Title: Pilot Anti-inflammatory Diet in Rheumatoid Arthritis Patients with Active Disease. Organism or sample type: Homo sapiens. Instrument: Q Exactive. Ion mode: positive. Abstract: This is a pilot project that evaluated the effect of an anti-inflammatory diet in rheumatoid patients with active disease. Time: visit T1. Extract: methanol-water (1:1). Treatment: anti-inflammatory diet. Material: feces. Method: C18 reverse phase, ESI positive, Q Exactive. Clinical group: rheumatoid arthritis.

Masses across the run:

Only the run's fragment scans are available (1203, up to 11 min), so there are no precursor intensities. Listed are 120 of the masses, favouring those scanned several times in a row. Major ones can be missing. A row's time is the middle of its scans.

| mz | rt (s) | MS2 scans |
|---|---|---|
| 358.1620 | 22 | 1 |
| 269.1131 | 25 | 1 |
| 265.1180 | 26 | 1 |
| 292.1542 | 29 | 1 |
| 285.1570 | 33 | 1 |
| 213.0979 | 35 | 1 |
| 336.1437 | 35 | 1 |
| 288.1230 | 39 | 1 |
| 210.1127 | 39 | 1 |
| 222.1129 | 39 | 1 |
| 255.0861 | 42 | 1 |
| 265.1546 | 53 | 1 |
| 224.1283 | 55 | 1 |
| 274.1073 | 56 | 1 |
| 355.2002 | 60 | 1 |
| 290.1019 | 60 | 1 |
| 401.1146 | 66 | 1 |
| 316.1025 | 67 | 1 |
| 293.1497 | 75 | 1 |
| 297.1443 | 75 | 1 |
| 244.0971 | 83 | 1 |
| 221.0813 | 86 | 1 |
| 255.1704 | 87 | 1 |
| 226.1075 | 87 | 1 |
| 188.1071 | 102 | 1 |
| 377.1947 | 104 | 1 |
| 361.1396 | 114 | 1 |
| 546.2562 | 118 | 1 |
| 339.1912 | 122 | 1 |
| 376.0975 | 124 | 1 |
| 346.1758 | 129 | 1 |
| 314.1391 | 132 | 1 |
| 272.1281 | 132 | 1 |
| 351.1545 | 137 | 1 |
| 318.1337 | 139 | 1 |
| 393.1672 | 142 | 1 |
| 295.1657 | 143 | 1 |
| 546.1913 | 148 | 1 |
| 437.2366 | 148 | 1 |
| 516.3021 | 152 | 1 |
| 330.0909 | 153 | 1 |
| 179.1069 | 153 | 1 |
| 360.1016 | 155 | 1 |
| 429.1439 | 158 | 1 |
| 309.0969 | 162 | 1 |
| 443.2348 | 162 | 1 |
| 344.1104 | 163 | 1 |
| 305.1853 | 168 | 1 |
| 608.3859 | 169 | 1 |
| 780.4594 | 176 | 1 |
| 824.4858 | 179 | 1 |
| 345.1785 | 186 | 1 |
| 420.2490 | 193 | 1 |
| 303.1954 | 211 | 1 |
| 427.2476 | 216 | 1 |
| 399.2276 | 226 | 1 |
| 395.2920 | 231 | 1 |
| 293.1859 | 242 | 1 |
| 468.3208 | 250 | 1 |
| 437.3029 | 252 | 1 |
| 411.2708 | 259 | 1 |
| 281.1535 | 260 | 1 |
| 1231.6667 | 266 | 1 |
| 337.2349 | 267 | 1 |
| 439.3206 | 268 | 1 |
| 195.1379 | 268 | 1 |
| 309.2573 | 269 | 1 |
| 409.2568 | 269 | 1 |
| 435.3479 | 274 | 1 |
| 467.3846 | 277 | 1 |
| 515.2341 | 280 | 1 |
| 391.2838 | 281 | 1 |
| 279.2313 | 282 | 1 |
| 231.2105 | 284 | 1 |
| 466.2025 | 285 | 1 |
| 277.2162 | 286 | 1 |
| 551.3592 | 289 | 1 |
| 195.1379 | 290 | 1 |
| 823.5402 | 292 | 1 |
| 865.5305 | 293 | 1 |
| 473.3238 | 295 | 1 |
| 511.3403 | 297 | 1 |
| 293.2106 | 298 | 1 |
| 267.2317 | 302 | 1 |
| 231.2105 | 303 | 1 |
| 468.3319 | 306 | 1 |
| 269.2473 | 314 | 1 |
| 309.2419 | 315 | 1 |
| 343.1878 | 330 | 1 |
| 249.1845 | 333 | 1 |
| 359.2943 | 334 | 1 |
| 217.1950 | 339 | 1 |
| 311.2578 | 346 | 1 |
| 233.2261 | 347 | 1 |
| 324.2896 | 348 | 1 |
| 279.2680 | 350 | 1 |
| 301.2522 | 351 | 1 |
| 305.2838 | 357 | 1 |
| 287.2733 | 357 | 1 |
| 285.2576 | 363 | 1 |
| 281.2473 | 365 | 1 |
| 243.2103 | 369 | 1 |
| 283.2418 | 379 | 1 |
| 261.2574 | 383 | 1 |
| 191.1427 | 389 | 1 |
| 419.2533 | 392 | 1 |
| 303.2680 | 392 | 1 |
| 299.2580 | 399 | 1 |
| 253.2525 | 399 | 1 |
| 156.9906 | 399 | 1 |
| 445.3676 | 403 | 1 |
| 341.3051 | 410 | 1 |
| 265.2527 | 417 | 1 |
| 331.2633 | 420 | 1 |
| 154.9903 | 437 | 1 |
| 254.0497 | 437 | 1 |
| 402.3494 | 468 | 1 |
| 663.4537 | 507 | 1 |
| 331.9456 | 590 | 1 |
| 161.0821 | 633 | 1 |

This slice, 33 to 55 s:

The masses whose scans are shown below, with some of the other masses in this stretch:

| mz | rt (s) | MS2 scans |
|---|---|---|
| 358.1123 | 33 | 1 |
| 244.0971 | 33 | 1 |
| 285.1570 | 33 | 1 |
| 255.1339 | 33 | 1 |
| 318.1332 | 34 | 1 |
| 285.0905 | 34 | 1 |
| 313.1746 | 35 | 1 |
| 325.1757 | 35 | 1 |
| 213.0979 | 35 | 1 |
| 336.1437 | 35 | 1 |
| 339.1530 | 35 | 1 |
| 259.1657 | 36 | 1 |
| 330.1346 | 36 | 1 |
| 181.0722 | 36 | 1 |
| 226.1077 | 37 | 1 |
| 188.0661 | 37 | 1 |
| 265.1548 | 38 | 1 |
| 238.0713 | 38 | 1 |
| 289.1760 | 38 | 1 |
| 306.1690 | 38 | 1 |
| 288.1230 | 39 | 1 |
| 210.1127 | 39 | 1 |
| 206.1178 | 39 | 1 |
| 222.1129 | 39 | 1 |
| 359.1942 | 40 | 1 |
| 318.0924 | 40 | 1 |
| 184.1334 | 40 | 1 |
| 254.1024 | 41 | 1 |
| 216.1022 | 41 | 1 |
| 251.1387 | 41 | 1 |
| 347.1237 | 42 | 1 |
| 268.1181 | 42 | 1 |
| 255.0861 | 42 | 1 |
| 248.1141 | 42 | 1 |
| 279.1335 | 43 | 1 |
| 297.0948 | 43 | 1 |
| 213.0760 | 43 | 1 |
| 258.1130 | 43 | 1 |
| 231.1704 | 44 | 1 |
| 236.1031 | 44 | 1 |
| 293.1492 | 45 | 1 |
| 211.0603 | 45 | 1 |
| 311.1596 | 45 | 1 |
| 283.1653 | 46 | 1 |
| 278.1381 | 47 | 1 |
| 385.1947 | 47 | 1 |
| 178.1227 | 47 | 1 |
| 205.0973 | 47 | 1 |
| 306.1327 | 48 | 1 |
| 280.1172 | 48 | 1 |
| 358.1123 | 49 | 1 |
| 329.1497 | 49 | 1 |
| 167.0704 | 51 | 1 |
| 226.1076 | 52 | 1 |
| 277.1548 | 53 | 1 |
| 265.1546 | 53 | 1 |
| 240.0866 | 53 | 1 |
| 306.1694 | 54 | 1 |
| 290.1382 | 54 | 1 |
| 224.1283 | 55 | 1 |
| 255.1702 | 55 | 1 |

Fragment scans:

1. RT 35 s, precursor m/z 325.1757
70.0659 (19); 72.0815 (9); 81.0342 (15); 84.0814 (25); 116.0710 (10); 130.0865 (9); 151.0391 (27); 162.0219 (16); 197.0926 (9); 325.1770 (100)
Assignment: Ion formula probably C16H25N2O5+.
Peak assignments: m/z 70.0659 C4H8N+ | m/z 72.0815 C4H10N+ | m/z 81.0342 C5H5O+ | m/z 84.0814 C5H10N+ | m/z 116.0710 C5H10NO2+ | m/z 130.0865 C6H12NO2+ | m/z 151.0391 C8H7O3+ | m/z 197.0926 C9H13N2O3+ | m/z 325.1770 precursor

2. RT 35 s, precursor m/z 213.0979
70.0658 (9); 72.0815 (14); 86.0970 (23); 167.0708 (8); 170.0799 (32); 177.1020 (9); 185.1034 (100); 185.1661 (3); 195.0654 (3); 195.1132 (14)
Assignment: Ion C8H13N4O3+, likely [M+H]+ of C8H12N4O3; structure open.
Ranked candidates for C8H12N4O3 [M+H]+: CN(C=O)c1c(N)n(C)c(=O)n(C)c1=O 0.42 | COc1nc(N)nc(OC)c1N(C)C=O (in silico) 0.03 | not listed 0.55
Peak assignments: m/z 70.0658 C4H8N+ | m/z 72.0815 C4H10N+ | m/z 86.0970 C5H12N+ | m/z 170.0799 C6H10N4O2+• | m/z 185.1034 C7H13N4O2+

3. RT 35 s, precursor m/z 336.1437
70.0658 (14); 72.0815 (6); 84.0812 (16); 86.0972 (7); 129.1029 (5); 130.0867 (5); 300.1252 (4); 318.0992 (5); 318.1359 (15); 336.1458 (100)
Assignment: Ion formula probably C17H22NO6+.
Peak assignments: m/z 70.0658 C4H8N+ | m/z 72.0815 C4H10N+ | m/z 84.0812 C5H10N+ | m/z 86.0972 C5H12N+ | m/z 130.0867 C6H12NO2+ | m/z 336.1458 precursor

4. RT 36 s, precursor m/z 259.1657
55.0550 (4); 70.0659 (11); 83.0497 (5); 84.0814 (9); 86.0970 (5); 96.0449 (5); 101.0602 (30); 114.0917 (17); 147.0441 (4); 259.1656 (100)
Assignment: The ion is C12H23N2O4+.
Peak assignments: m/z 55.0550 C4H7+ | m/z 70.0659 C4H8N+ | m/z 83.0497 C5H7O+ | m/z 84.0814 C5H10N+ | m/z 86.0970 C5H12N+ | m/z 96.0449 C5H6NO+ | m/z 101.0602 C5H9O2+ | m/z 114.0917 C6H12NO+ | m/z 259.1656 precursor

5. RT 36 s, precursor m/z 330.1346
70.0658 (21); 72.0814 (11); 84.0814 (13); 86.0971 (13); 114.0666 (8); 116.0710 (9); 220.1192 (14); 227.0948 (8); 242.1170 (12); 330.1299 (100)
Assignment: By mass alone: 116.0710 C5H10NO2+, 114.0666 C4H8N3O+, 86.0971 C5H12N+, 84.0814 C5H10N+, 72.0814 C4H10N+, 70.0658 C4H8N+. Possible markers: 86.0971 (leucine or isoleucine immonium), 84.0814 (lysine or pipecolate immonium), 70.0658 (proline immonium).

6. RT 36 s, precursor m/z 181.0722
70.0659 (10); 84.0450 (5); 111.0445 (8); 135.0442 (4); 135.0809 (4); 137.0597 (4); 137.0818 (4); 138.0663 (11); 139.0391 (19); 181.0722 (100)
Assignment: Ion formula probably C7H9N4O2+.

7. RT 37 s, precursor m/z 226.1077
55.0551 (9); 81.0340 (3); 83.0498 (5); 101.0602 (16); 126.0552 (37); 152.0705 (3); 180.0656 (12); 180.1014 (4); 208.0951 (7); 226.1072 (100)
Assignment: Ion C11H16NO4+, likely [M+H]+ of C11H15NO4; structure open.
Ranked candidates for C11H15NO4 [M+H]+: 5-(3-hydroxy-2-methyl-4-oxo-1-pyridinyl)pentanoic acid, Cc1c(O)c(=O)ccn1CCCCC(=O)O 0.04 | Cc1cc(O)cc(=O)n1CCCCC(=O)O (in silico) 0.04 | 4-(3,4-dimethyl-2,5-dioxopyrrol-1-yl)pentanoic acid, CC1=C(C)C(=O)N(C(C)CCC(=O)O)C1=O 0.03 | not listed 0.89
Peak assignments: m/z 55.0551 C4H7+ | m/z 81.0340 C5H5O+ | m/z 83.0498 C5H7O+ | m/z 101.0602 C5H9O2+ | m/z 126.0552 C6H8NO2+ | m/z 152.0705 C8H10NO2+ | m/z 180.0656 C9H10NO3+ | m/z 180.1014 C10H14NO2+ | m/z 226.1072 precursor

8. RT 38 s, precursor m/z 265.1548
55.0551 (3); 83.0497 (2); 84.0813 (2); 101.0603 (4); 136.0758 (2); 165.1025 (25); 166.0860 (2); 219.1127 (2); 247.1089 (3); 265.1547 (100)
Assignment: The ion is C14H21N2O3+.
Peak assignments: m/z 55.0551 C4H7+ | m/z 83.0497 C5H7O+ | m/z 84.0813 C5H10N+ | m/z 101.0603 C5H9O2+ | m/z 136.0758 C8H10NO+ | m/z 165.1025 C9H13N2O+ | m/z 166.0860 C9H12NO2+ | m/z 219.1127 C12H15N2O2+ | m/z 265.1547 precursor

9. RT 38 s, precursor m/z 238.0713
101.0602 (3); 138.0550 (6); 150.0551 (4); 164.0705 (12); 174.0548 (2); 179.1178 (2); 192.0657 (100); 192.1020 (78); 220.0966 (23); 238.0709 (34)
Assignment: Ion C11H12NO5+, likely [M+H]+ of C11H11NO5; structure open.
Peak assignments: m/z 138.0550 C7H8NO2+ | m/z 164.0705 C9H10NO2+ | m/z 192.0657 C10H10NO3+ | m/z 238.0709 precursor

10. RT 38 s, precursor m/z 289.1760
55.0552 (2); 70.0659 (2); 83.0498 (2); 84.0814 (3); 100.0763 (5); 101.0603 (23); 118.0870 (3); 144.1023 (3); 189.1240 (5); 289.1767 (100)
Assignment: Ion formula probably C13H25N2O5+.
Peak assignments: m/z 55.0552 C4H7+ | m/z 70.0659 C4H8N+ | m/z 83.0498 C5H7O+ | m/z 84.0814 C5H10N+ | m/z 100.0763 C5H10NO+ | m/z 101.0603 C5H9O2+ | m/z 118.0870 C5H12NO2+ | m/z 144.1023 C7H14NO2+ | m/z 189.1240 C8H17N2O3+ | m/z 289.1767 precursor

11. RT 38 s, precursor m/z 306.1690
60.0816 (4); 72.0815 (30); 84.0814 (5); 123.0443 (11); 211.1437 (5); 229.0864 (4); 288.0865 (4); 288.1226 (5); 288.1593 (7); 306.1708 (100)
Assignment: Tentative formulas, best first: C17H24NO4+, score 0.88. Top candidate: [M+H]+ of C17H23NO4. If C17H24NO4+: assigned product ions: 288.1593 C17H22NO3+, 229.0864 C14H13O3+, 123.0443 C7H7O2+, 84.0814 C5H10N+, 72.0815 C4H10N+, 60.0816 C3H10N+. Neutral losses: H2O to 288.1593.

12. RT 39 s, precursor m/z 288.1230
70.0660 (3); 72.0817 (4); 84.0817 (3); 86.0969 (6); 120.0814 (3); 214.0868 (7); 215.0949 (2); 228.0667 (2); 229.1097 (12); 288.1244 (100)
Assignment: Ion formula probably C16H18NO4+.
Peak assignments: m/z 70.0660 C4H8N+ | m/z 72.0817 C4H10N+ | m/z 84.0817 C5H10N+ | m/z 86.0969 C5H12N+ | m/z 120.0814 C8H10N+ | m/z 214.0868 C13H12NO2+ | m/z 215.0949 C13H13NO2+• | m/z 228.0667 C13H10NO3+ | m/z 229.1097 C14H15NO2+• | m/z 288.1244 precursor

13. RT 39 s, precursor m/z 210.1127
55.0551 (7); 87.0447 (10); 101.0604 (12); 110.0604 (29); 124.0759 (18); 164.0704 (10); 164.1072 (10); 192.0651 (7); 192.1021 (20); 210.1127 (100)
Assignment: The ion is C11H16NO3+.
Peak assignments: m/z 55.0551 C4H7+ | m/z 87.0447 C4H7O2+ | m/z 101.0604 C5H9O2+ | m/z 110.0604 C6H8NO+ | m/z 124.0759 C7H10NO+ | m/z 164.0704 C9H10NO2+ | m/z 164.1072 C10H14NO+ | m/z 192.1021 C11H14NO2+ | m/z 210.1127 precursor

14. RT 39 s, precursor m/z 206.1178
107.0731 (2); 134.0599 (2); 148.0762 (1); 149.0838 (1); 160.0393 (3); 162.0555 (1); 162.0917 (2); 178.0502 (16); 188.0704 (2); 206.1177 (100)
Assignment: Ion formula probably C12H16NO2+. This spectrum alone may not be enough to confirm it.

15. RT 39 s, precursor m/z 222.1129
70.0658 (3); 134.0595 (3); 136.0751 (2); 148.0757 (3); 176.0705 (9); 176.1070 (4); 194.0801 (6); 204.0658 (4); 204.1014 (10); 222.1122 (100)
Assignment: Ion C12H16NO3+, likely [M+H]+ of C12H15NO3; structure open.
Peak assignments: m/z 70.0658 C4H8N+ | m/z 134.0595 C8H8NO+ | m/z 136.0751 C8H10NO+ | m/z 148.0757 C9H10NO+ | m/z 176.0705 C10H10NO2+ | m/z 176.1070 C11H14NO+ | m/z 204.1014 C12H14NO2+ | m/z 222.1122 precursor

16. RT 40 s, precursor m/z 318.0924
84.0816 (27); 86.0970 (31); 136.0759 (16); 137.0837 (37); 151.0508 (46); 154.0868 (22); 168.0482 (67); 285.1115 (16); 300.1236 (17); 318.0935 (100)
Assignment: By mass alone: 136.0759 C8H10NO+, 86.0970 C5H12N+, 84.0816 C5H10N+. Possible markers: 136.0759 (tyrosine immonium), 86.0970 (leucine or isoleucine immonium), 84.0816 (lysine or pipecolate immonium).

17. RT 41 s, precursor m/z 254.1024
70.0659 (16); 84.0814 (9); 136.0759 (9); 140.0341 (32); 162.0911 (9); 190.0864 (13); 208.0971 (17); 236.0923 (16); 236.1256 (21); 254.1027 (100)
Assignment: The ion is C12H16NO5+.
Peak assignments: m/z 70.0659 C4H8N+ | m/z 84.0814 C5H10N+ | m/z 136.0759 C8H10NO+ | m/z 140.0341 C6H6NO3+ | m/z 162.0911 C10H12NO+ | m/z 190.0864 C11H12NO2+ | m/z 208.0971 C11H14NO3+ | m/z 236.0923 C12H14NO4+ | m/z 254.1027 precursor

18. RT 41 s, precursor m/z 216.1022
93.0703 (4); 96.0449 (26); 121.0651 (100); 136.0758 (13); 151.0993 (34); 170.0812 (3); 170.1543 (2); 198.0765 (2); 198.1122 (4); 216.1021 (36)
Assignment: Ion formula probably C13H14NO2+.
Ranked candidates for C13H14NO2 [M]+: Oc1ccc(CC[n+]2cccc(O)c2)cc1 (in silico) 0.16 | not listed 0.84
Peak assignments: m/z 93.0703 C7H9+ | m/z 96.0449 C5H6NO+ | m/z 121.0651 C8H9O+ | m/z 136.0758 C8H10NO+ | m/z 216.1021 precursor

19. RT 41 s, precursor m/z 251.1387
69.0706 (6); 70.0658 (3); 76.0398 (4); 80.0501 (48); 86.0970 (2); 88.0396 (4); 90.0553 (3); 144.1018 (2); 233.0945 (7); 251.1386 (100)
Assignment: The ion is C13H19N2O3+.
Ranked candidates for C13H19N2O3 [M]+: O=C(O)CNC(=O)CCCCC[n+]1ccccc1 (in silico) 0.17 | not listed 0.83
Peak assignments: m/z 69.0706 C5H9+ | m/z 70.0658 C4H8N+ | m/z 76.0398 C2H6NO2+ | m/z 80.0501 C5H6N+ | m/z 86.0970 C5H12N+ | m/z 88.0396 C3H6NO2+ | m/z 90.0553 C3H8NO2+ | m/z 144.1018 C7H14NO2+ | m/z 251.1386 precursor

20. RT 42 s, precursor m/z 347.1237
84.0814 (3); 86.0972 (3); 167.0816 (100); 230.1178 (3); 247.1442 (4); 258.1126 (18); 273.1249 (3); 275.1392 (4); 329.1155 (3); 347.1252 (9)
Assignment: Ion C17H19N2O6+, likely [M+H]+ of C17H18N2O6; structure open.
Peak assignments: m/z 167.0816 C8H11N2O2+ | m/z 258.1126 C15H16NO3+ | m/z 347.1252 precursor

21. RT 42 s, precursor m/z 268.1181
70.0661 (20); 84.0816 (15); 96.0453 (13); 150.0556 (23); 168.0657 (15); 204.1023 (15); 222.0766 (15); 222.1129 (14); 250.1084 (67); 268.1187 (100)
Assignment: Ion C13H18NO5+, likely [M+H]+ of C13H17NO5; structure open.
Peak assignments: m/z 70.0661 C4H8N+ | m/z 84.0816 C5H10N+ | m/z 96.0453 C5H6NO+ | m/z 150.0556 C8H8NO2+ | m/z 168.0657 C8H10NO3+ | m/z 204.1023 C12H14NO2+ | m/z 222.0766 C11H12NO4+ | m/z 222.1129 C12H16NO3+ | m/z 250.1084 C13H16NO4+ | m/z 268.1187 precursor

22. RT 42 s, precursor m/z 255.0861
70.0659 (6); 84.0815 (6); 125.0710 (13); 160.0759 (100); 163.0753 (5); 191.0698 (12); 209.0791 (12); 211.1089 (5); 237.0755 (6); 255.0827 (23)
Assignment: Neutral losses: CH2O2 + H2O to 191.0698. By mass alone: 125.0710 C6H9N2O+, 84.0815 C5H10N+, 70.0659 C4H8N+.

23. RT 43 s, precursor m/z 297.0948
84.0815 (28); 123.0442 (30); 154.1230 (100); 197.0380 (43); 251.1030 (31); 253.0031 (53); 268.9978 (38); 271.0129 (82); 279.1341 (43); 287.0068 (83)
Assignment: By mass alone: 123.0442 C7H7O2+, 84.0815 C5H10N+. Possible markers: 84.0815 (lysine or pipecolate immonium).

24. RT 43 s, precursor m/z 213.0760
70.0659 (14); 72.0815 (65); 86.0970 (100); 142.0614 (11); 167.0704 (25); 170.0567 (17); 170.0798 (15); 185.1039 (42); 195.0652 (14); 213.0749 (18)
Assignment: Neutral losses: H2O to 195.0652, CH2O2 to 167.0704. By mass alone: 142.0614 C5H8N3O2+, 70.0659 C4H8N+.

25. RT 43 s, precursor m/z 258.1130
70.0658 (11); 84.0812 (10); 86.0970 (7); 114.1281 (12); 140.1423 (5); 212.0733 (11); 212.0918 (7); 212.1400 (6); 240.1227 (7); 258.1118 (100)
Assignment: Ion formula probably C15H16NO3+. A better scan would help confirm this.

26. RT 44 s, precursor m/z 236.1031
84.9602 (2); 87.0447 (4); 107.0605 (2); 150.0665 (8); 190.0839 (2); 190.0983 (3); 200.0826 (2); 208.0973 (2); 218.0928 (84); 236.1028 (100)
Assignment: Ion C11H14N3O3+, likely [M+H]+ of C11H13N3O3; structure open.
Peak assignments: m/z 87.0447 C4H7O2+ | m/z 150.0665 C7H8N3O+ | m/z 190.0983 C10H12N3O+ | m/z 218.0928 C11H12N3O2+ | m/z 236.1028 precursor

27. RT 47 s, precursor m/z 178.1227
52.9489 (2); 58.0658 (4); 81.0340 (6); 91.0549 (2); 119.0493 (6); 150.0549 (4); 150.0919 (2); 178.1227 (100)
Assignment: Ion C11H16NO+, likely [M+H]+ of C11H15NO; structure open.
Peak assignments: m/z 58.0658 C3H8N+ | m/z 81.0340 C5H5O+ | m/z 91.0549 C7H7+ | m/z 119.0493 C8H7O+ | m/z 150.0919 C9H12NO+ | m/z 178.1227 precursor

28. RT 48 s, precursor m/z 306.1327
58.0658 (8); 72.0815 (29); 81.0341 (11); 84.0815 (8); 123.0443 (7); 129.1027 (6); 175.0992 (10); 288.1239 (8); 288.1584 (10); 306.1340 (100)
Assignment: Formula C16H19NO5 ([M+H]+), rings plus double bonds: 8. No structure assigned.
Peak assignments: m/z 58.0658 C3H8N+ | m/z 72.0815 C4H10N+ | m/z 81.0341 C5H5O+ | m/z 84.0815 C5H10N+ | m/z 123.0443 C7H7O2+ | m/z 175.0992 C11H13NO+• | m/z 288.1239 C16H18NO4+ | m/z 306.1340 precursor

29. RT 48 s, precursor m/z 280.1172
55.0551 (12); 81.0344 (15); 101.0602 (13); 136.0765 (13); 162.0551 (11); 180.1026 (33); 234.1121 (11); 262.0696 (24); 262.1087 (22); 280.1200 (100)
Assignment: Ion formula probably C14H18NO5+.
Ranked candidates for C14H17NO5 [M+H]+: O=C(O)C1C2C=CC3(CN(CC4CCCO4)C(=O)C13)O2 0.13 | not listed 0.87
Peak assignments: m/z 55.0551 C4H7+ | m/z 81.0344 C5H5O+ | m/z 101.0602 C5H9O2+ | m/z 136.0765 C8H10NO+ | m/z 162.0551 C9H8NO2+ | m/z 180.1026 C10H14NO2+ | m/z 234.1121 C13H16NO3+ | m/z 262.1087 C14H16NO4+ | m/z 280.1200 precursor

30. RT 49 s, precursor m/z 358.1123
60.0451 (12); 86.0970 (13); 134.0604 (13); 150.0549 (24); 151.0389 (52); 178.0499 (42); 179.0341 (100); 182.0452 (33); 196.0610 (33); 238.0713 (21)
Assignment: The ion is C15H20NO9+. Class: Carboxylic acids and derivatives.
Peak assignments: m/z 60.0451 C2H6NO+ | m/z 86.0970 C5H12N+ | m/z 134.0604 C8H8NO+ | m/z 150.0549 C8H8NO2+ | m/z 151.0389 C8H7O3+ | m/z 178.0499 C9H8NO3+ | m/z 179.0341 C9H7O4+ | m/z 182.0452 C8H8NO4+ | m/z 196.0610 C9H10NO4+ | m/z 238.0713 C11H12NO5+

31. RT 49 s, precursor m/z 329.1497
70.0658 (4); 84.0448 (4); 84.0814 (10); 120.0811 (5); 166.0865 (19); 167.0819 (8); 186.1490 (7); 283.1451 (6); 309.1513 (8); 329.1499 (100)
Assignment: Ion formula probably C18H21N2O4+.
Peak assignments: m/z 70.0658 C4H8N+ | m/z 84.0448 C4H6NO+ | m/z 84.0814 C5H10N+ | m/z 120.0811 C8H10N+ | m/z 166.0865 C9H12NO2+ | m/z 167.0819 C8H11N2O2+ | m/z 283.1451 C17H19N2O2+ | m/z 329.1499 precursor

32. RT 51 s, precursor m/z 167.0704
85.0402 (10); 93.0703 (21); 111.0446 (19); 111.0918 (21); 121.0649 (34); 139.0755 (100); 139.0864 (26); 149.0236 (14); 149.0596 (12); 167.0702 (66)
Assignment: The ion is C9H11O3+.
Peak assignments: m/z 93.0703 C7H9+ | m/z 111.0446 C6H7O2+ | m/z 121.0649 C8H9O+ | m/z 139.0755 C8H11O2+ | m/z 149.0596 C9H9O2+ | m/z 167.0702 precursor

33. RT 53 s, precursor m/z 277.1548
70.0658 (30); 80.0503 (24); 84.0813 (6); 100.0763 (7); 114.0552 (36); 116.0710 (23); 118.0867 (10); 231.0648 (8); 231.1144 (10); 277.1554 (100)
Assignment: Ion formula probably C15H21N2O3+.
Ranked candidates: O=C(O)C1CCCN1C(=O)CCCC[n+]1ccccc1 as [M]+ 0.27 | O=C(O)C1CCCN1C(=O)CNCCc1ccccc1 as [M+H]+ 0.06 | not listed 0.67
Peak assignments: m/z 70.0658 C4H8N+ | m/z 80.0503 C5H6N+ | m/z 84.0813 C5H10N+ | m/z 100.0763 C5H10NO+ | m/z 114.0552 C5H8NO2+ | m/z 116.0710 C5H10NO2+ | m/z 118.0867 C5H12NO2+ | m/z 277.1554 precursor

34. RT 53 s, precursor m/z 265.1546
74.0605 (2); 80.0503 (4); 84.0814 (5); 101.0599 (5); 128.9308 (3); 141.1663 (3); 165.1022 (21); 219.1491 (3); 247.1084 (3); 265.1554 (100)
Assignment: The ion is C14H21N2O3+.
Peak assignments: m/z 74.0605 C3H8NO+ | m/z 80.0503 C5H6N+ | m/z 84.0814 C5H10N+ | m/z 101.0599 C5H9O2+ | m/z 165.1022 C9H13N2O+ | m/z 219.1491 C13H19N2O+ | m/z 265.1554 precursor

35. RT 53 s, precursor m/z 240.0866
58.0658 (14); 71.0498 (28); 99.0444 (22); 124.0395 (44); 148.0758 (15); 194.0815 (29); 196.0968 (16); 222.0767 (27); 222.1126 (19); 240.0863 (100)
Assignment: The ion is C11H14NO5+.
Peak assignments: m/z 58.0658 C3H8N+ | m/z 71.0498 C4H7O+ | m/z 99.0444 C5H7O2+ | m/z 124.0395 C6H6NO2+ | m/z 148.0758 C9H10NO+ | m/z 194.0815 C10H12NO3+ | m/z 196.0968 C10H14NO3+ | m/z 222.0767 C11H12NO4+ | m/z 240.0863 precursor

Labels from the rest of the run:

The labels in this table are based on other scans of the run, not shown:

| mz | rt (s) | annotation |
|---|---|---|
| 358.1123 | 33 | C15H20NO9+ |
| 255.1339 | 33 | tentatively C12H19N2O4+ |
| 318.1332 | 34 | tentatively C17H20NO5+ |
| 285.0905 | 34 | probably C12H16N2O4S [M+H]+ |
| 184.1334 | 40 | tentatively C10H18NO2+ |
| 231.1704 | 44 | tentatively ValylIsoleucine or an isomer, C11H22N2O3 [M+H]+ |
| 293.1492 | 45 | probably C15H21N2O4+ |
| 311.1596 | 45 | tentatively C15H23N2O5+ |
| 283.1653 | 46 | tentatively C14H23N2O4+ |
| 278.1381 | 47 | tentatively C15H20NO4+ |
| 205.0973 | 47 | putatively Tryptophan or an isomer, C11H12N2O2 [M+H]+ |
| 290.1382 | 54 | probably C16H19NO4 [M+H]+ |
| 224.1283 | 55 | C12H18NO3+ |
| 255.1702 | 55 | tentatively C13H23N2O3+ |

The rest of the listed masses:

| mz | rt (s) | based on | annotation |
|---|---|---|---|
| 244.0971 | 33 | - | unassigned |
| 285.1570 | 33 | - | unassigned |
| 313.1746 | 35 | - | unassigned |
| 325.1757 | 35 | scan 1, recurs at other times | tentatively C16H25N2O5+ (perhaps background, or a peak's tail) |
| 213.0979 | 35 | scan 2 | probably C8H12N4O3 [M+H]+ |
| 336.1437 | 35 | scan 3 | tentatively C17H22NO6+ |
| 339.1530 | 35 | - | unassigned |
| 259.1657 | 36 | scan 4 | C12H23N2O4+ |
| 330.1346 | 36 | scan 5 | unassigned |
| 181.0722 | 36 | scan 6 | tentatively C7H9N4O2+ |
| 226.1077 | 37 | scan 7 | probably C11H15NO4 [M+H]+ |
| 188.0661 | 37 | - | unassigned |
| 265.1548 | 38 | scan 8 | C14H21N2O3+ |
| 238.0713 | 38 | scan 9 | probably C11H11NO5 [M+H]+ |
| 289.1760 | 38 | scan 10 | tentatively C13H25N2O5+ |
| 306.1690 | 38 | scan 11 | unassigned |
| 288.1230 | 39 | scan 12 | tentatively C16H18NO4+ |
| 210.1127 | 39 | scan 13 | C11H16NO3+ |
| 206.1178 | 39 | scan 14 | tentatively C12H16NO2+ |
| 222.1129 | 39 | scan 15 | probably C12H15NO3 [M+H]+ |
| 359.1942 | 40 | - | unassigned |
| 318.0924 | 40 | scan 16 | unassigned |
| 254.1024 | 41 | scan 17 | C12H16NO5+ |
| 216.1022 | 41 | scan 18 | tentatively C13H14NO2+ |
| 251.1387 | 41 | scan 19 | C13H19N2O3+ |
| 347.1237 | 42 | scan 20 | probably C17H18N2O6 [M+H]+ |
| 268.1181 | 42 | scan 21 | probably C13H17NO5 [M+H]+ |
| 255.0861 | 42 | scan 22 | unassigned |
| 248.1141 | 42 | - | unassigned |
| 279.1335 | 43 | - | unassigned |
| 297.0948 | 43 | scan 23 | unassigned |
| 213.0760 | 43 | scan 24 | unassigned |
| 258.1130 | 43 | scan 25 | tentatively C15H16NO3+ |
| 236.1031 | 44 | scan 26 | probably C11H13N3O3 [M+H]+ |
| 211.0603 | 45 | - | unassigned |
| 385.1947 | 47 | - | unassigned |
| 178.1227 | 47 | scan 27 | probably C11H15NO [M+H]+ |
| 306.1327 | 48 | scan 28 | probably C16H19NO5 [M+H]+ |
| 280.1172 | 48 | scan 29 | tentatively C14H18NO5+ |
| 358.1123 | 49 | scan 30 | C15H20NO9+ |
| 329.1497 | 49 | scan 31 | tentatively C18H21N2O4+ |
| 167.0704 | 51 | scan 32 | C9H11O3+ |
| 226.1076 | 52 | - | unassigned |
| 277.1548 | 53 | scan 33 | tentatively C15H21N2O3+ |
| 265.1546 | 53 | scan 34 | C14H21N2O3+ |
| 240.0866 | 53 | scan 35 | C11H14NO5+ |
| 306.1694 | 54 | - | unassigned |